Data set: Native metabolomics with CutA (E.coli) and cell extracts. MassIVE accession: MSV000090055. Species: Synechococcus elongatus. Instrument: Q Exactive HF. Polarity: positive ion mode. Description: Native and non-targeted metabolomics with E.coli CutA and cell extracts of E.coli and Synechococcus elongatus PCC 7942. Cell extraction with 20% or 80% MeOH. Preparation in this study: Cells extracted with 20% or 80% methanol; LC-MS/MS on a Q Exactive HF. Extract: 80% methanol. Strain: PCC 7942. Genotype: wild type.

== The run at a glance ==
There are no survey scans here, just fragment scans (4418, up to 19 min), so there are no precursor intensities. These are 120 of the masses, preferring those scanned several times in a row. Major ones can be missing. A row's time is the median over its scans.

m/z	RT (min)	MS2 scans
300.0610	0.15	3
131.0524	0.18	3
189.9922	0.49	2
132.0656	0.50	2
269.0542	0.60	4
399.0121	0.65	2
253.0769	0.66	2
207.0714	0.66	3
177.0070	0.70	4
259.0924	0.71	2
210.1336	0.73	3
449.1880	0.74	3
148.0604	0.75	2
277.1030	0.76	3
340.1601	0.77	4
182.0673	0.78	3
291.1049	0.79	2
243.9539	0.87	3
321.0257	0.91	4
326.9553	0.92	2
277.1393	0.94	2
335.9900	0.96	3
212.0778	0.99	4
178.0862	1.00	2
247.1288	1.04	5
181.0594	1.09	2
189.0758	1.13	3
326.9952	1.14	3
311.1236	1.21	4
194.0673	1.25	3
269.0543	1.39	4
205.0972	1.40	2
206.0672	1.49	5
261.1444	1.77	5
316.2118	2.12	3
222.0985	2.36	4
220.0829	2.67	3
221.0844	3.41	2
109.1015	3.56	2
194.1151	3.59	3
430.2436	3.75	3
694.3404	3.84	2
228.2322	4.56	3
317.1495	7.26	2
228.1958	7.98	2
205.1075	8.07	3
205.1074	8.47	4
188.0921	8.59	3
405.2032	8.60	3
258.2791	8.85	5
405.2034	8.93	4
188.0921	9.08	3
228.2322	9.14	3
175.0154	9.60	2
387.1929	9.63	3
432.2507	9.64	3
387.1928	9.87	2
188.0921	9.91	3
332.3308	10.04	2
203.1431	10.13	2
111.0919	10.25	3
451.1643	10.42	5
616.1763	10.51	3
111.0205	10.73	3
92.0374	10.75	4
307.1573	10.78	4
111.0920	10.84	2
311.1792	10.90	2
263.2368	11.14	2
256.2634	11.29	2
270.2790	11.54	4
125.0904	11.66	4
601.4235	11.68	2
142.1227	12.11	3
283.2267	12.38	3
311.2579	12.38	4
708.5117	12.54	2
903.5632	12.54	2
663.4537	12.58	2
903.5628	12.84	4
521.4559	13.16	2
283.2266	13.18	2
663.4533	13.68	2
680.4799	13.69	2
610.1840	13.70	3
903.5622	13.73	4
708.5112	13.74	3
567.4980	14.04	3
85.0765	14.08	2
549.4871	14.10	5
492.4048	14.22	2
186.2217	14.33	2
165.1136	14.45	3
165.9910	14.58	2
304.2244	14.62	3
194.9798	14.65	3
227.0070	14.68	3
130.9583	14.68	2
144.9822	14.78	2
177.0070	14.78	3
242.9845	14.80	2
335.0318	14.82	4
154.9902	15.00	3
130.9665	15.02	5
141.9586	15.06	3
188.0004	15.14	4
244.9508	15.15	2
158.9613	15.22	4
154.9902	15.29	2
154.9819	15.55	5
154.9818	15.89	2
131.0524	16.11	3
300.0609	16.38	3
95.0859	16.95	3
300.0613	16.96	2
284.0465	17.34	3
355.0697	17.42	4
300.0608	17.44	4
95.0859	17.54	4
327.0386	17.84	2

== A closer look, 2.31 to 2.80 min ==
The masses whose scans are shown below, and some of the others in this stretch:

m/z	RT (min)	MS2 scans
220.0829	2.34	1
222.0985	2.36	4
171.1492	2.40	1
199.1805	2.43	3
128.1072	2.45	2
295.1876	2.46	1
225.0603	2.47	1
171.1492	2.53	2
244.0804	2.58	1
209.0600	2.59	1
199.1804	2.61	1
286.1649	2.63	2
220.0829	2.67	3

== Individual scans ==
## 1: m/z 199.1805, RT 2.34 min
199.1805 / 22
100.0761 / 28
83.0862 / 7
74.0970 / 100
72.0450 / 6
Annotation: Likely formula C11H22N2O ([M+H]+, ion C11H23N2O+). (p = 0.96). Class: Organic carbonic acids and derivatives.
Fragment ions: 199.1805 C11H23N2O+ (precursor) | 100.0761 C5H10NO+ loss of C6H13N | 83.0862 C6H11+ | 74.0970 C4H12N+ | 72.0450 C3H6NO+
Chance of each structure for C11H22N2O [M+H]+: 3-cyclohexyl-1,1-diethylurea, CCN(CC)C(=O)NC1CCCCC1 0.20 | something else 0.80

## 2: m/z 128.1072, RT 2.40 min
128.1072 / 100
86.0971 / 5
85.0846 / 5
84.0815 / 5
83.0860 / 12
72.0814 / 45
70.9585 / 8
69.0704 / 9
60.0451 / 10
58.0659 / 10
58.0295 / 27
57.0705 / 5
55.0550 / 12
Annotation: Composition C7H14NO+; not identified further. (p = 0.97).
Fragment ions: 128.1072 C7H14NO+ (precursor) | 86.0971 C5H12N+ loss of C2H2O | 84.0815 C5H10N+ loss of C2H4O | 83.0860 C6H11+ loss of CH3NO | 72.0814 C4H10N+ loss of C3H4O | 69.0704 C5H9+ loss of C2H5NO | 60.0451 C2H6NO+ loss of C5H8 | 58.0659 C3H8N+ loss of C4H6O | 58.0295 C2H4NO+ loss of C5H10 | 57.0705 C4H9+ loss of C3H5NO | 55.0550 C4H7+ loss of C3H7NO

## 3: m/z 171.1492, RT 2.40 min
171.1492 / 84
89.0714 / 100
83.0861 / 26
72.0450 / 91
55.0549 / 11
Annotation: Likely formula C9H18N2O ([M+H]+, ion C9H19N2O+). (p = 0.91).
Fragment ions: 171.1492 C9H19N2O+ (precursor) | 89.0714 C3H9N2O+ loss of C6H10 | 83.0861 C6H11+ loss of C3H8N2O | 72.0450 C3H6NO+ loss of C6H13N | 55.0549 C4H7+
Chance of each structure for C9H18N2O [M+H]+: 3-Cyclohexyl-1,1-dimethylurea, CN(C)C(=O)NC1CCCCC1 0.28 | something else 0.72

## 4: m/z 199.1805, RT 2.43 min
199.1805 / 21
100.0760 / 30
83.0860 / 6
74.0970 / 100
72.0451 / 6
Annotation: Likely formula C11H22N2O ([M+H]+, ion C11H23N2O+). (p = 0.96). Class: Organic carbonic acids and derivatives.
Fragment ions: 199.1805 C11H23N2O+ (precursor) | 100.0760 C5H10NO+ loss of C6H13N | 83.0860 C6H11+ | 74.0970 C4H12N+ | 72.0451 C3H6NO+
Chance of each structure for C11H22N2O [M+H]+: 3-cyclohexyl-1,1-diethylurea, CCN(CC)C(=O)NC1CCCCC1 0.20 | something else 0.80

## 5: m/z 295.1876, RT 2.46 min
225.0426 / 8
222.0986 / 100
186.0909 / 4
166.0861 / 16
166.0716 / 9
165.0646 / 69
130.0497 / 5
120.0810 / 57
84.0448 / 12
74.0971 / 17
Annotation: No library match. Formula: undetermined. Small ions: 120.0810 C8H10N+, 84.0448 C4H6NO+. Often a marker: 120.0810 (phenylalanine immonium); isomers are possible.

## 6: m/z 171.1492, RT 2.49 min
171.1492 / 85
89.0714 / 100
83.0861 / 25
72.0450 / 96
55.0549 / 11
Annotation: Likely formula C9H18N2O ([M+H]+, ion C9H19N2O+). (p = 0.91).
Fragment ions: 171.1492 C9H19N2O+ (precursor) | 89.0714 C3H9N2O+ loss of C6H10 | 83.0861 C6H11+ loss of C3H8N2O | 72.0450 C3H6NO+ loss of C6H13N | 55.0549 C4H7+
Chance of each structure for C9H18N2O [M+H]+: 3-Cyclohexyl-1,1-dimethylurea, CN(C)C(=O)NC1CCCCC1 0.28 | something else 0.72

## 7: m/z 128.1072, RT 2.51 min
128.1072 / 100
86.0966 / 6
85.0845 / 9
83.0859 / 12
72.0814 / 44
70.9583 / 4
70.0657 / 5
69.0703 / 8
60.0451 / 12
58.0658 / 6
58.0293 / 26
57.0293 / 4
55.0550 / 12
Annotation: Composition C7H14NO+; not identified further. (p = 0.97).
Fragment ions: 128.1072 C7H14NO+ (precursor) | 86.0966 C5H12N+ loss of C2H2O | 83.0859 C6H11+ loss of CH3NO | 72.0814 C4H10N+ loss of C3H4O | 70.0657 C4H8N+ loss of C3H6O | 69.0703 C5H9+ loss of C2H5NO | 60.0451 C2H6NO+ loss of C5H8 | 58.0658 C3H8N+ loss of C4H6O | 58.0293 C2H4NO+ loss of C5H10 | 55.0550 C4H7+ loss of C3H7NO

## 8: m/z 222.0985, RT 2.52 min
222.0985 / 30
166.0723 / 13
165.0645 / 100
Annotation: Likely formula C9H11N5O2 ([M+H]+, ion C9H12N5O2+). (p = 0.92). Class: Pteridines and derivatives.
Fragment ions: 222.0985 C9H12N5O2+ (precursor) | 166.0723 C6H8N5O+ loss of C3H4O | 165.0645 C6H7N5O+•
Chance of each structure: Isosepiapterin, CCC(=O)C1=Nc2c([nH]c(N)nc2=O)NC1 as [M+H]+ 0.41 | Dihydrobiopterin, CC(O)C(O)C1=Nc2c([nH]c(N)nc2=O)NC1 as [M+H-H2O]+ 0.03 | something else 0.56

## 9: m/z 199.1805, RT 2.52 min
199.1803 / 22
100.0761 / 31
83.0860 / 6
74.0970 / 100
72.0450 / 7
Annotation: Likely formula C11H22N2O ([M+H]+, ion C11H23N2O+). (p = 0.96). Class: Organic carbonic acids and derivatives.
Fragment ions: 199.1803 C11H23N2O+ (precursor) | 100.0761 C5H10NO+ loss of C6H13N | 83.0860 C6H11+ | 74.0970 C4H12N+ | 72.0450 C3H6NO+
Chance of each structure for C11H22N2O [M+H]+: 3-cyclohexyl-1,1-diethylurea, CCN(CC)C(=O)NC1CCCCC1 0.20 | something else 0.80

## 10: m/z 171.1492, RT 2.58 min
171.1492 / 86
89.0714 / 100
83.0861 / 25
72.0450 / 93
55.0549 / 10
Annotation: Likely formula C9H18N2O ([M+H]+, ion C9H19N2O+). (p = 0.90).
Fragment ions: 171.1492 C9H19N2O+ (precursor) | 89.0714 C3H9N2O+ loss of C6H10 | 83.0861 C6H11+ loss of C3H8N2O | 72.0450 C3H6NO+ loss of C6H13N | 55.0549 C4H7+
Chance of each structure for C9H18N2O [M+H]+: 3-Cyclohexyl-1,1-dimethylurea, CN(C)C(=O)NC1CCCCC1 0.28 | something else 0.72

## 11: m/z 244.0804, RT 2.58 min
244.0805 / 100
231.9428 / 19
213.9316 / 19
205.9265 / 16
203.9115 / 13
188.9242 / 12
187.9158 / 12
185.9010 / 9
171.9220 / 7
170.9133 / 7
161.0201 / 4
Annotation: Composition C9H11N5NaO2+; not identified further. This ion alone may not settle the call.

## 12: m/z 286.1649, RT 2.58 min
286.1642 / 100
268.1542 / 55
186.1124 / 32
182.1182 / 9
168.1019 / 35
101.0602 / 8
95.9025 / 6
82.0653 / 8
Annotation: Likely formula C14H23NO5 ([M+H]+, ion C14H24NO5+). (p = 0.84).
Fragment ions: 286.1642 C14H24NO5+ (precursor) | 268.1542 C14H22NO4+ loss of H2O | 186.1124 C9H16NO3+ | 182.1182 C10H16NO2+ | 168.1019 C9H14NO2+ | 101.0602 C5H9O2+ | 82.0653 C5H8N+

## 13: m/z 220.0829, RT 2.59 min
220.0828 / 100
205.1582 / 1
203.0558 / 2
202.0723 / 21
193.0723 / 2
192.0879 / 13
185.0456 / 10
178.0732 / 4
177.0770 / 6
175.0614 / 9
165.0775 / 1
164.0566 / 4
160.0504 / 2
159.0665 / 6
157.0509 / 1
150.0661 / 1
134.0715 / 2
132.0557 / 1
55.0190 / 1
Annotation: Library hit: CCC(=O)c1cnc2[nH]c(N)nc(=O)c2n1; C9H9N5O2; [M+H]+.
Fragment ions: 220.0828 C9H10N5O2+ (precursor) | 202.0723 C9H8N5O+ loss of H2O | 193.0723 C8H9N4O2+ loss of HCN | 192.0879 C8H10N5O+ loss of CO | 185.0456 C9H5N4O+ loss of H2O + NH3 | 178.0732 C7H8N5O+ loss of C2H2O | 177.0770 C8H9N4O+ loss of HNCO | 175.0614 C8H7N4O+ loss of CH3NO | 165.0775 C7H9N4O+ loss of C2HNO | 164.0566 C6H6N5O+ loss of C3H4O | 160.0504 C8H6N3O+ loss of CH4N2O | 159.0665 C8H7N4+ loss of CH3NO2 | 157.0509 C8H5N4+ loss of CH5NO2 | 150.0661 C7H8N3O+ loss of C2H2N2O | 134.0715 C7H8N3+ loss of C2H2N2O2 | 132.0557 C7H6N3+ loss of C2H4N2O2

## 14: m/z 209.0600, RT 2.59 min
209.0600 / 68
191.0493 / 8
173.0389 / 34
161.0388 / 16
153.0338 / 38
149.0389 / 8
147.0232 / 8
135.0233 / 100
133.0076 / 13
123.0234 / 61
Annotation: The ion is best explained as C14H9O2+.

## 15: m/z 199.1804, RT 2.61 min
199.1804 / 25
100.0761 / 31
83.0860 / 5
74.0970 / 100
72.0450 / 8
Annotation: Likely formula C11H22N2O ([M+H]+, ion C11H23N2O+). (p = 0.96). Class: Organic carbonic acids and derivatives.
Fragment ions: 199.1804 C11H23N2O+ (precursor) | 100.0761 C5H10NO+ loss of C6H13N | 83.0860 C6H11+ | 74.0970 C4H12N+ | 72.0450 C3H6NO+
Chance of each structure for C11H22N2O [M+H]+: 3-cyclohexyl-1,1-diethylurea, CCN(CC)C(=O)NC1CCCCC1 0.20 | something else 0.80

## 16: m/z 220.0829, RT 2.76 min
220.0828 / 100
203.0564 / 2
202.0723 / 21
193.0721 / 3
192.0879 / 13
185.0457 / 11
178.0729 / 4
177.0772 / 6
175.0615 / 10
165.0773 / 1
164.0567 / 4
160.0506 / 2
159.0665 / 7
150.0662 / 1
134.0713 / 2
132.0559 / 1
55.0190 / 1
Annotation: Level 2: C9H9N5O2 | [M+H]+ | CCC(=O)c1cnc2[nH]c(N)nc(=O)c2n1.
Fragment ions: 220.0828 C9H10N5O2+ (precursor) | 203.0564 C9H7N4O2+ loss of NH3 | 202.0723 C9H8N5O+ loss of H2O | 193.0721 C8H9N4O2+ loss of HCN | 192.0879 C8H10N5O+ loss of CO | 185.0457 C9H5N4O+ loss of H2O + NH3 | 178.0729 C7H8N5O+ loss of C2H2O | 177.0772 C8H9N4O+ loss of HNCO | 175.0615 C8H7N4O+ loss of CH3NO | 165.0773 C7H9N4O+ loss of C2HNO | 164.0567 C6H6N5O+ loss of C3H4O | 160.0506 C8H6N3O+ loss of CH4N2O | 159.0665 C8H7N4+ loss of CH3NO2 | 150.0662 C7H8N3O+ loss of C2H2N2O | 134.0713 C7H8N3+ loss of C2H2N2O2 | 132.0559 C7H6N3+ loss of C2H4N2O2

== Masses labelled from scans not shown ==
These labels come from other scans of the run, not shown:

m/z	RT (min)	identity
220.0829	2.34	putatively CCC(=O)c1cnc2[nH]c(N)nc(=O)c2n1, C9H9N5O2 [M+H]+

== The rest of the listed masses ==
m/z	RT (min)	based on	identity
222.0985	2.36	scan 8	probably C9H11N5O2 [M+H]+
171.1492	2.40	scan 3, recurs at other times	probably C9H18N2O [M+H]+ (perhaps background, or a peak's tail)
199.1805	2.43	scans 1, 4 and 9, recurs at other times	probably C11H22N2O [M+H]+ (perhaps background, or a peak's tail)
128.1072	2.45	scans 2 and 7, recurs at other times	C7H14NO+ (perhaps background, or a peak's tail)
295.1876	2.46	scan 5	unlabelled
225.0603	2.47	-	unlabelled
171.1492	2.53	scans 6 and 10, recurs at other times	probably C9H18N2O [M+H]+ (perhaps background, or a peak's tail)
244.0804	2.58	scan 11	probably C9H11N5NaO2+
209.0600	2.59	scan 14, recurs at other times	C14H9O2+ (perhaps background, or a peak's tail)
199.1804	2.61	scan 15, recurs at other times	probably C11H22N2O [M+H]+ (perhaps background, or a peak's tail)
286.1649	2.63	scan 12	probably C14H23NO5 [M+H]+
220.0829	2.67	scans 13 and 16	putatively CCC(=O)c1cnc2[nH]c(N)nc(=O)c2n1, C9H9N5O2 [M+H]+